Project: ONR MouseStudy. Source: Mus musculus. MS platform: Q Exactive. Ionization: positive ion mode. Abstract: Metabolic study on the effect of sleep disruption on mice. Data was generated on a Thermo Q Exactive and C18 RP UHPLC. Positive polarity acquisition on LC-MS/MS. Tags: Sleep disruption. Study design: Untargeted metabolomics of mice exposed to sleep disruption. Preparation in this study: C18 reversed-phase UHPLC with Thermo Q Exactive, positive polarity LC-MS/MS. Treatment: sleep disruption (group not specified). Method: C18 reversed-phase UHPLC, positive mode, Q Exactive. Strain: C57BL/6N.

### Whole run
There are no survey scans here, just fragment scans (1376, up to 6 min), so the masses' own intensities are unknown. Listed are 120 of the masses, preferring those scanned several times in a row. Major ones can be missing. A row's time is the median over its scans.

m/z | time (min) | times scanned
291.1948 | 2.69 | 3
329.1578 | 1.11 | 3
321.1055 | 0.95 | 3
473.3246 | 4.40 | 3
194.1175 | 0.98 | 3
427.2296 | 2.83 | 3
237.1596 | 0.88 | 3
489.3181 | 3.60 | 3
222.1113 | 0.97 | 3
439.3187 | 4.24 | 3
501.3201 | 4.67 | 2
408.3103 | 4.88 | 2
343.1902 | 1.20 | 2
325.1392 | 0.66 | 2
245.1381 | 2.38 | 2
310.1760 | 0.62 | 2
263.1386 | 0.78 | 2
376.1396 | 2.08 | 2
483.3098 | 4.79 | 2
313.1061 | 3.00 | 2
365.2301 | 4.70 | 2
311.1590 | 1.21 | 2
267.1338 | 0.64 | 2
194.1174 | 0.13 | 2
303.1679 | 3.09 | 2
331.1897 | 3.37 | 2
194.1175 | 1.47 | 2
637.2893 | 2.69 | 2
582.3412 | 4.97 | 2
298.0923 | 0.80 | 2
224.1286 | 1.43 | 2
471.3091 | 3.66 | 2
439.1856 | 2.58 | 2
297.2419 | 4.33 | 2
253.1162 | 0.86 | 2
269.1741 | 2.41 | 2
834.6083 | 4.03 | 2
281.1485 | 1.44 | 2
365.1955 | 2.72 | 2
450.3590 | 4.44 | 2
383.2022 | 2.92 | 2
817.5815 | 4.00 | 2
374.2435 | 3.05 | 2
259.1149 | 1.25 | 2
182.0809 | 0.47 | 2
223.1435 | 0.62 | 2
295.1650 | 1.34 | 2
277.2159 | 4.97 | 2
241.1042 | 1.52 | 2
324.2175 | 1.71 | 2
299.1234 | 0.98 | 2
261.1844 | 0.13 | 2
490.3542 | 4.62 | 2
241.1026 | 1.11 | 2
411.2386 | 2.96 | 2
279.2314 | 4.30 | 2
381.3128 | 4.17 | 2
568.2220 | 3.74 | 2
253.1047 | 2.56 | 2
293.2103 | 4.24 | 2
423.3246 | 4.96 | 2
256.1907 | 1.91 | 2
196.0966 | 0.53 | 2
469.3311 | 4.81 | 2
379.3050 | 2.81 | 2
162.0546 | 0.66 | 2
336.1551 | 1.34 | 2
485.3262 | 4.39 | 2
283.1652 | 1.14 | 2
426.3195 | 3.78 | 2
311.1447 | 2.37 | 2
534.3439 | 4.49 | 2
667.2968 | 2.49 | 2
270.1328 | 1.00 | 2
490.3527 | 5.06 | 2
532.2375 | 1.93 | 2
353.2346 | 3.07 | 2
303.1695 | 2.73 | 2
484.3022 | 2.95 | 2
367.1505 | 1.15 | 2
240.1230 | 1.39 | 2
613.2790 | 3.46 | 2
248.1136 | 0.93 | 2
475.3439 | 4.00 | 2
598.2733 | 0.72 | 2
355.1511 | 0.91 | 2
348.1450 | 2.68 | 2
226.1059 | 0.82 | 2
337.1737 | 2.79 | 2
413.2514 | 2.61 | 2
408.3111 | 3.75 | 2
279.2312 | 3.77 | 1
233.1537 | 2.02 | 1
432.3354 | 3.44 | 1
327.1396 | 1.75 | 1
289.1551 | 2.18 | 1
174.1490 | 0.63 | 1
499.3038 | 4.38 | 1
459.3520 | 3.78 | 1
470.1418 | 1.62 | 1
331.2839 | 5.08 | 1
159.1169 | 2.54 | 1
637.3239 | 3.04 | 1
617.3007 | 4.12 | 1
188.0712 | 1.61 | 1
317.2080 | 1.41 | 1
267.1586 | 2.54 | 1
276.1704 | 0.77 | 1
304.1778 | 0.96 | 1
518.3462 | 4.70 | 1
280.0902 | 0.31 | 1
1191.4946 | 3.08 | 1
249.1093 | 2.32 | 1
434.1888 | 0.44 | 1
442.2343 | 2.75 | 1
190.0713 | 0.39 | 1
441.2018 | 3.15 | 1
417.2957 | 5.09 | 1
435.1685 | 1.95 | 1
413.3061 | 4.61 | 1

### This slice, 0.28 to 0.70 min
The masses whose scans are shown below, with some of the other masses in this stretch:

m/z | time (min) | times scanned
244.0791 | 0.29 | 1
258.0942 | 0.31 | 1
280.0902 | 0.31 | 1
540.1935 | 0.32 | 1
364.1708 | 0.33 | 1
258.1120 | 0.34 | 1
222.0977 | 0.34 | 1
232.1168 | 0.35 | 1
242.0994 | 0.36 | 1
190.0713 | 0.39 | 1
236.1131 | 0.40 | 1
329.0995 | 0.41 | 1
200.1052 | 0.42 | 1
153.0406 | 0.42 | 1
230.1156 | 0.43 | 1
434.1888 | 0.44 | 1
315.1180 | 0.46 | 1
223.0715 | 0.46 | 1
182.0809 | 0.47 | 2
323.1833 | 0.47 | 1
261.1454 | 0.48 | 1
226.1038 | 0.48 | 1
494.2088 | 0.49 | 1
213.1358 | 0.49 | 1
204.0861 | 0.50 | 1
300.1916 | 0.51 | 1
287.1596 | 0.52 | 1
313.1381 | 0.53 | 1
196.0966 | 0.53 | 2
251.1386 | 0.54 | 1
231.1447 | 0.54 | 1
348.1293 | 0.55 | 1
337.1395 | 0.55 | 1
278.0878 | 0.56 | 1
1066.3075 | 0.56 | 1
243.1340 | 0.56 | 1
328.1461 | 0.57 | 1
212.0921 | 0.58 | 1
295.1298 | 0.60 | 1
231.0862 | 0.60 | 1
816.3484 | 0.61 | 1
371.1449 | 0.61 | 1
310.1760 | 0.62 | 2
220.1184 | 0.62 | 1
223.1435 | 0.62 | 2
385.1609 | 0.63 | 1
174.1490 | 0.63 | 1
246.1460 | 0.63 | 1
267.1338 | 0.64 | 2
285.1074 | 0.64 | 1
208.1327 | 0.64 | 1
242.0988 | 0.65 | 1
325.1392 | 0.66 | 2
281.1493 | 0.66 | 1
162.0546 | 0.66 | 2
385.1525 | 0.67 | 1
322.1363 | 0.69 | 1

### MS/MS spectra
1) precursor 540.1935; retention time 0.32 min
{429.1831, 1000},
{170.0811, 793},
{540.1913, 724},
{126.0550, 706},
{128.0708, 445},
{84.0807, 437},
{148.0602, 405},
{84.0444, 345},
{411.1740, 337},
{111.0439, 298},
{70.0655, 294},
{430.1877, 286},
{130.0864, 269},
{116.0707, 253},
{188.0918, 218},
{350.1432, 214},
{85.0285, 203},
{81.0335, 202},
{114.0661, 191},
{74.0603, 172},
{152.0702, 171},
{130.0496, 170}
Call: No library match. No formula scored well. Fragments with one fitting formula: 116.0707 C5H10NO2+, 85.0285 C4H5O2+, 84.0807 C5H10N+, 84.0444 C4H6NO+, 70.0655 C4H8N+.

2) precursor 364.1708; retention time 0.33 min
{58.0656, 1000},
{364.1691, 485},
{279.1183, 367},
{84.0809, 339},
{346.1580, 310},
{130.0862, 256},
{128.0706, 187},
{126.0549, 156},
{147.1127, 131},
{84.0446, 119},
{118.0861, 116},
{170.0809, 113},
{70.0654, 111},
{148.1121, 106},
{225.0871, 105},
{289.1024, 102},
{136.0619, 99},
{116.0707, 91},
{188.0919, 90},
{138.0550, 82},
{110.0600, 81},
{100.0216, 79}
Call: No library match. Formula candidates: C14H26N3O8+, score 0.72. If right, neutral C14H25N3O8, [M+H]+. Fragments with one fitting formula: 147.1127 C6H15N2O2+, 118.0861 C5H12NO2+, 84.0809 C5H10N+, 84.0446 C4H6NO+, 58.0656 C3H8N+.

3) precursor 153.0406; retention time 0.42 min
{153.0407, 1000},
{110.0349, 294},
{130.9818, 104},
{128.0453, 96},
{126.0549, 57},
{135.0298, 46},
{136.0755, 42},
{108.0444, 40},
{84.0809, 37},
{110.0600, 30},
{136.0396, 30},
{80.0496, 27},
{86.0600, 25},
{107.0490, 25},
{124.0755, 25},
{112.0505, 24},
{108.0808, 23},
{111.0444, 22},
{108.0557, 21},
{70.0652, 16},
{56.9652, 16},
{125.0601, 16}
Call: C5H5N4O2+; most likely C5H4N4O2 as [M+H]+. No structure assigned.

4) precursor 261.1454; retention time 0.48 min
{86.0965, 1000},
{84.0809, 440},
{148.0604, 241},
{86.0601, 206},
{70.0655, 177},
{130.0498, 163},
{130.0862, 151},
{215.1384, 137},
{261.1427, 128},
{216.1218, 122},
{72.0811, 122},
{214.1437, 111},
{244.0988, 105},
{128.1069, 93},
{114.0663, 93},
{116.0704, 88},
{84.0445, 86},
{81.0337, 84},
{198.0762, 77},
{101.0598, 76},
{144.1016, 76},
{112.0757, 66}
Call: Likely Leu-Glu, CC(C)CC(N)C(=O)NC(CCC(=O)O)C(=O)O or a close isomer (C11H20N2O5, [M+H]+).
Possible structures for C11H20N2O5 [M+H]+ (probability): Leu-Glu, CC(C)CC(N)C(=O)NC(CCC(=O)O)C(=O)O 17% | Isoleucylglutamate, CCC(C)C(N)C(=O)NC(CCC(=O)O)C(=O)O 4% | not listed 79%

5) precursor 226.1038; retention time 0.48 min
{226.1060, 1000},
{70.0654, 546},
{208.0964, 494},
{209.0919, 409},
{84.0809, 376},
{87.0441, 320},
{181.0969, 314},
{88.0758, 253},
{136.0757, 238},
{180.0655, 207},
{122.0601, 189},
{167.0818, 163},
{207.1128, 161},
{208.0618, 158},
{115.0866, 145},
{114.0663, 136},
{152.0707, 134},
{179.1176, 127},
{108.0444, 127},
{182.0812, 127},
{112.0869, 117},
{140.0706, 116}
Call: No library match. No formula scored well. Fragments with one fitting formula: 88.0758 C4H10NO+, 87.0441 C4H7O2+, 84.0809 C5H10N+, 70.0654 C4H8N+.

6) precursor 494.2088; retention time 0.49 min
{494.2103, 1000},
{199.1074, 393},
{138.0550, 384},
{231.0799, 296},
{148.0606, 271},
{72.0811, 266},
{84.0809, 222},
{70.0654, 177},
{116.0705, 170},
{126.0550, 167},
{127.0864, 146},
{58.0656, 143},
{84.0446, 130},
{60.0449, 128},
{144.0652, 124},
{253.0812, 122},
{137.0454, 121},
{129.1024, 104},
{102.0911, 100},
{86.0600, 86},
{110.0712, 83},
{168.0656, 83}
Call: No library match. No formula scored well. Fragments with one fitting formula: 116.0705 C5H10NO2+, 84.0809 C5H10N+, 72.0811 C4H10N+, 70.0654 C4H8N+, 58.0656 C3H8N+.

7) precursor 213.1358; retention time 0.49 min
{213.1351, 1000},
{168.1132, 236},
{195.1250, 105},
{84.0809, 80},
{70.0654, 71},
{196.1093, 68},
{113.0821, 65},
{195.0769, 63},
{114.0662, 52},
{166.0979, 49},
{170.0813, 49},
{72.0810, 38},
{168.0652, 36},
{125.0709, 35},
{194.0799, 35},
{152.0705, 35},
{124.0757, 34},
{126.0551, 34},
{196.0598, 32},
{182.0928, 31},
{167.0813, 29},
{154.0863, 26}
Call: Tentative composition C9H17N4O2+.

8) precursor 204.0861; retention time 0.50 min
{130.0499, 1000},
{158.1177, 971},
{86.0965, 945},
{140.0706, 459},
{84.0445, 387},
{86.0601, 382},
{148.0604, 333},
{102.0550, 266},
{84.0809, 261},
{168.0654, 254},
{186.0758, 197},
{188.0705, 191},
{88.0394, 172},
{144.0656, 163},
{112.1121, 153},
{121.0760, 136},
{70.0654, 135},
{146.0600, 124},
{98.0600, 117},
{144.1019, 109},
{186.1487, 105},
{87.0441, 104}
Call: Tentatively 2-(propanoylamino)pentanedioic acid, CCC(=O)NC(CCC(=O)O)C(=O)O or a related isomer (C8H13NO5, [M+H]+). Class: Carboxylic acids and derivatives.
Possible structures for C8H13NO5 [M+H]+ (probability): 2-(propanoylamino)pentanedioic acid, CCC(=O)NC(CCC(=O)O)C(=O)O 41% | not listed 59%

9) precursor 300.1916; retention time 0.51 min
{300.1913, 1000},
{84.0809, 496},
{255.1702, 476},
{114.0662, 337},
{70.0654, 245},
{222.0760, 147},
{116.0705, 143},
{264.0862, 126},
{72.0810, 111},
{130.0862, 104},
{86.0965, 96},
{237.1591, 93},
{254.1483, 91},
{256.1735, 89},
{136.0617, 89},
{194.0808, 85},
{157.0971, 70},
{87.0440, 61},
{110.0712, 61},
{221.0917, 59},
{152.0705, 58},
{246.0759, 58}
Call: Tentative composition C14H26N3O4+. This scan alone may not settle the call.

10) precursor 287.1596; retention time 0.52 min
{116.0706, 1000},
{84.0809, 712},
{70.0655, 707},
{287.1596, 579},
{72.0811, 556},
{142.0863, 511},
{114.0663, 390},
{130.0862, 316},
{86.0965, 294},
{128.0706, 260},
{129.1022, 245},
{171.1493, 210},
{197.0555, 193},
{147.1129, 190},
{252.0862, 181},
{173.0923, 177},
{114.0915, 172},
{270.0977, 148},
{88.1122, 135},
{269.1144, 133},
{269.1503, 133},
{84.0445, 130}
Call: C13H23N2O5+; most likely C13H22N2O5 as [M+H]+. No structure assigned. Class: Carboxylic acids and derivatives.

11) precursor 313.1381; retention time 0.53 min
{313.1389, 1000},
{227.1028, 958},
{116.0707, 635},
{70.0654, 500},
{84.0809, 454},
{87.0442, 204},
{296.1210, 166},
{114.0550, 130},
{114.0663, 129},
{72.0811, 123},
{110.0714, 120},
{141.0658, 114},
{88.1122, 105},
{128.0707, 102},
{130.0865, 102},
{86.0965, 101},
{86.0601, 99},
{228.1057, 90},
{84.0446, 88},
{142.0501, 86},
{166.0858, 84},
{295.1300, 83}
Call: Tentative composition C12H22N2NaO6+. This ion alone may not settle the call.

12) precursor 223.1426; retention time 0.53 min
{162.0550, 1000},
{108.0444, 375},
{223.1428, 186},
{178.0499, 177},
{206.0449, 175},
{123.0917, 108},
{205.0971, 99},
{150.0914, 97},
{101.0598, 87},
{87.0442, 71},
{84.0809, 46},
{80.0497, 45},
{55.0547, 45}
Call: Tentative composition C12H19N2O2+. This scan alone may not settle the call. Much of the strong signal is not assigned to this ion.

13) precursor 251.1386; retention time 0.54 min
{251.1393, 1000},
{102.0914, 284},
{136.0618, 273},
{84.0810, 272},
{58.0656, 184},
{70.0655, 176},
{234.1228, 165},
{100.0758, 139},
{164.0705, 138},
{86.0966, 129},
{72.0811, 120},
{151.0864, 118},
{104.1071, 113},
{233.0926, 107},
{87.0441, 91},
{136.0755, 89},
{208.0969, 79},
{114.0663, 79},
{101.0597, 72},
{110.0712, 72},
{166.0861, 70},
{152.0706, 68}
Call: Tentative composition C13H19N2O3+.

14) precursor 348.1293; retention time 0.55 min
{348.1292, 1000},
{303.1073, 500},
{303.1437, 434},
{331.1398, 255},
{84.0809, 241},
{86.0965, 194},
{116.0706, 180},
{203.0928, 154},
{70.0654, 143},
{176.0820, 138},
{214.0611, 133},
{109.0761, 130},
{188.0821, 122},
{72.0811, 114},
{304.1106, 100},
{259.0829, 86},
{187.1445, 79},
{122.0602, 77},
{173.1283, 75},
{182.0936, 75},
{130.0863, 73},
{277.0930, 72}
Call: Tentative composition C14H22NO9+. This scan alone may not settle the call.

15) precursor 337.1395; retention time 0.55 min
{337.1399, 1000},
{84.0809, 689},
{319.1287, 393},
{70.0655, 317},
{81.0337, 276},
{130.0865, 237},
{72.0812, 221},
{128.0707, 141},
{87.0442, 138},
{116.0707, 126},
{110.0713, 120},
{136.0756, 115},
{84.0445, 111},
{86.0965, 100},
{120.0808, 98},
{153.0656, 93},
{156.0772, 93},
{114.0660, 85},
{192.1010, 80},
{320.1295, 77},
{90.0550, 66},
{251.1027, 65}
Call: Tentative composition C16H21N2O6+. This scan alone may not settle the call.

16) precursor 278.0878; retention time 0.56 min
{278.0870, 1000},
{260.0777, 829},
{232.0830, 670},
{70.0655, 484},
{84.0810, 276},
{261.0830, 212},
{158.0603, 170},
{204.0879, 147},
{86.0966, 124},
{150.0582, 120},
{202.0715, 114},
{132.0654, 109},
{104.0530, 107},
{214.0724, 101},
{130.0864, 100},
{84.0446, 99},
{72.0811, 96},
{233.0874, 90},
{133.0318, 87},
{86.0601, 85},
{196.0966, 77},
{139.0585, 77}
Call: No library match. Formula candidates: C10H16NO8+, score 0.47. Neutral losses: H2O to 260.0777, CH2O2 to 232.0830, CH2O2 + H2O to 214.0724, C2H2O3 to 204.0879. Fragments with one fitting formula: 132.0654 C5H10NO3+, 86.0966 C5H12N+, 84.0810 C5H10N+, 84.0446 C4H6NO+, 70.0655 C4H8N+.

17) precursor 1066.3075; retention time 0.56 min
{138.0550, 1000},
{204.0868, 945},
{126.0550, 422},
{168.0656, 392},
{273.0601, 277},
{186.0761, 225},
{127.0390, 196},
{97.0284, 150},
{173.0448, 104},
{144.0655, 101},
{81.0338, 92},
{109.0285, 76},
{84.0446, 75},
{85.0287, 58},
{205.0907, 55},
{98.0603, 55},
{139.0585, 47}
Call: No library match. No formula scored well. Fragments with one fitting formula: 144.0655 C6H10NO3+, 98.0603 C5H8NO+, 85.0287 C4H5O2+, 84.0446 C4H6NO+, 81.0338 C5H5O+.

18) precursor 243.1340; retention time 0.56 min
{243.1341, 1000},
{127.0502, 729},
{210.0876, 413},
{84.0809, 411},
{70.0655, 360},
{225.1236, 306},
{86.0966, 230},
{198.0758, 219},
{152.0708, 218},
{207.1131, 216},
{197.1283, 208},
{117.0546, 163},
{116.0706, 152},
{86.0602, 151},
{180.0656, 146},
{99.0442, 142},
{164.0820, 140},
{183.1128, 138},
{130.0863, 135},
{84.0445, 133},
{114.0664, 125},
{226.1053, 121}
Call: C11H19N2O4+; most likely C11H18N2O4 as [M+H]+. No structure assigned.

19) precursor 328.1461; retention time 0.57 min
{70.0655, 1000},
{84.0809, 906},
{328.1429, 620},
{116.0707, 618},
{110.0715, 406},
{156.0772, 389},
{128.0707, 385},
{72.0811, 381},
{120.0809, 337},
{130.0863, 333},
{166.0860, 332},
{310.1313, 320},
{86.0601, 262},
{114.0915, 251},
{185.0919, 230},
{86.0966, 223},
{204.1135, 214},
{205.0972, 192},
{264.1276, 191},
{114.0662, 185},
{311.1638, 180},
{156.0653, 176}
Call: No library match. No formula scored well. Fragments with one fitting formula: 120.0809 C8H10N+, 116.0707 C5H10NO2+, 84.0809 C5H10N+, 72.0811 C4H10N+, 70.0655 C4H8N+.

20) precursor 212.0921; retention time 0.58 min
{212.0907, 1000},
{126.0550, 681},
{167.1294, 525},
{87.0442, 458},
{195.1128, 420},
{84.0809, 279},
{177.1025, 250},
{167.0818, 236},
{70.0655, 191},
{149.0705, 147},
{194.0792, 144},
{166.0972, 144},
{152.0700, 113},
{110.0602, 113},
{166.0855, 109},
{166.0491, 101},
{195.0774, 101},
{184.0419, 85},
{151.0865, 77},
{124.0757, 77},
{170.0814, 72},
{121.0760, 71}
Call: Composition C10H14NO4+; not identified further. This scan alone may not settle the call.

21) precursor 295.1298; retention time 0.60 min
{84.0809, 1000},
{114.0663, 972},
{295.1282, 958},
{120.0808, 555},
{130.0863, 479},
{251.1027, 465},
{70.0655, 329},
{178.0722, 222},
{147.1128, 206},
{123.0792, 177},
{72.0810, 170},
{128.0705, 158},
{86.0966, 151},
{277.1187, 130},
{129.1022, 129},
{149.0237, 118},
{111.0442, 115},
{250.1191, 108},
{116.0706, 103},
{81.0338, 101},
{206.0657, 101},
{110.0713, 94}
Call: Tentative composition C14H19N2O5+.

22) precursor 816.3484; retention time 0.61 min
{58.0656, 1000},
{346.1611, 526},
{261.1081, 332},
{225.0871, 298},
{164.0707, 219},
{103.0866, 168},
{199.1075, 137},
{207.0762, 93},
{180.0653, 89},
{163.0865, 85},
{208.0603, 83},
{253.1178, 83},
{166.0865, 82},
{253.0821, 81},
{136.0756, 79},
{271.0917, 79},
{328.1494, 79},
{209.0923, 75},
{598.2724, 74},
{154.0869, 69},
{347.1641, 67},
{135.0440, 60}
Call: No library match. No formula scored well. Fragments with one fitting formula: 154.0869 C8H12NO2+, 103.0866 C4H11N2O+, 58.0656 C3H8N+.

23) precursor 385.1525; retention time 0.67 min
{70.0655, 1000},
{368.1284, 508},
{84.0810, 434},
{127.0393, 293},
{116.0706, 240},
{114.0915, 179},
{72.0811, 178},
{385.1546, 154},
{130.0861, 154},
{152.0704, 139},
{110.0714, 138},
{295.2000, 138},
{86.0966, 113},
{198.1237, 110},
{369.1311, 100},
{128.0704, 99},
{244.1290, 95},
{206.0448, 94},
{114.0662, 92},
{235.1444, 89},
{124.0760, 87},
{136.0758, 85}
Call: Tentative composition C16H25N4O5S+.

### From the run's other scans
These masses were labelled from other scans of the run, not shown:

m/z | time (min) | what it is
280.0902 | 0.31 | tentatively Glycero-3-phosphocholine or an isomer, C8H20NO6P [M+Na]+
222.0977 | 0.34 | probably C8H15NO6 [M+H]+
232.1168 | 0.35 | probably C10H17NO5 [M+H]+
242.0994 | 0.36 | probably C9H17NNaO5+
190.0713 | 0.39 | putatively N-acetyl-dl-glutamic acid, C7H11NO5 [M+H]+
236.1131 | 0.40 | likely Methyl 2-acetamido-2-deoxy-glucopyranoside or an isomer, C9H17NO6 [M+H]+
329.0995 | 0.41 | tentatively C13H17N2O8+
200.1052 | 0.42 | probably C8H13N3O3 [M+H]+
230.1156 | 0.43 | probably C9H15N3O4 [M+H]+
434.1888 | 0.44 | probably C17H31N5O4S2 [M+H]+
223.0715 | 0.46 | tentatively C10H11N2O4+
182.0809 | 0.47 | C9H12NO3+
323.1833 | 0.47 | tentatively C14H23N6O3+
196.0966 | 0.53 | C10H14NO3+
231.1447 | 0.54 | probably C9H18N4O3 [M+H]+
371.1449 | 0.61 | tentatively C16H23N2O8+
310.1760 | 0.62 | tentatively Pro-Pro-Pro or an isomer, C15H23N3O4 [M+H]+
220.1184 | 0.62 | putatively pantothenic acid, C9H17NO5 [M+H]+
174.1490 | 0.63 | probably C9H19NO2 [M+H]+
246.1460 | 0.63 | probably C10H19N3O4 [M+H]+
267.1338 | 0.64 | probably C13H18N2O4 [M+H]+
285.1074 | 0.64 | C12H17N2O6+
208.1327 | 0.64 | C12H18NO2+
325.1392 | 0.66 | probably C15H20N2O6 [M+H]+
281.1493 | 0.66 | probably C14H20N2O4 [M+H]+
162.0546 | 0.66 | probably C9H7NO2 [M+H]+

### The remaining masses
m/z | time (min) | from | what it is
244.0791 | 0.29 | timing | probably [M+Na]+ of the molecule that gives 222.0977 (C8H15NO6)
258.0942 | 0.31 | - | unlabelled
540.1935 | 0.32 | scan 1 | unlabelled
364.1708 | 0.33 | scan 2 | unlabelled
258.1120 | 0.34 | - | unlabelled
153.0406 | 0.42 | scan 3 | probably C5H4N4O2 [M+H]+
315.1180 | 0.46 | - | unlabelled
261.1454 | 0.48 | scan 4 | likely Leu-Glu or an isomer, C11H20N2O5 [M+H]+
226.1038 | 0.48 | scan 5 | unlabelled
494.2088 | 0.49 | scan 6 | unlabelled
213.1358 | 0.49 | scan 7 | tentatively C9H17N4O2+
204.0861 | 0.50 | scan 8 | tentatively 2-(propanoylamino)pentanedioic acid or an isomer, C8H13NO5 [M+H]+
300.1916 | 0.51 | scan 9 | tentatively C14H26N3O4+
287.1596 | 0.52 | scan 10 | probably C13H22N2O5 [M+H]+
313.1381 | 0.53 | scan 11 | tentatively C12H22N2NaO6+
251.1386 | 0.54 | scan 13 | tentatively C13H19N2O3+
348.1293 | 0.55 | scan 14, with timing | tentatively C14H22NO9+, though it may just be [M+K]+ of the molecule that gives 310.1760 (tentatively Pro-Pro-Pro or an isomer)
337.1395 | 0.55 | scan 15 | tentatively C16H21N2O6+
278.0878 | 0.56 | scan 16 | unlabelled
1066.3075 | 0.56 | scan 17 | unlabelled
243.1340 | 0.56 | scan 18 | probably C11H18N2O4 [M+H]+
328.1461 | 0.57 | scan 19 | unlabelled
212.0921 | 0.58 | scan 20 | probably C10H14NO4+
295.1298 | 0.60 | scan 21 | tentatively C14H19N2O5+
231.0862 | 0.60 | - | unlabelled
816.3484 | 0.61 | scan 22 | unlabelled
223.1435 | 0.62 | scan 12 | tentatively C12H19N2O2+ (the spectrum may be mixed)
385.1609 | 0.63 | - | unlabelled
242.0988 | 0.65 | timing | probably [M+Na]+ of the molecule that gives 220.1184 (putatively pantothenic acid)
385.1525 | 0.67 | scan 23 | tentatively C16H25N4O5S+
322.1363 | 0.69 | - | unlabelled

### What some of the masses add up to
- At 0.34 min, 2 masses probably come from one molecule, C8H15NO6: 222.0977 [M+H]+ and 244.0791 [M+Na]+.
- At 0.62 min, 2 masses probably come from one molecule, putatively pantothenic acid (C9H17NO5): 220.1184 [M+H]+ and 242.0988 [M+Na]+.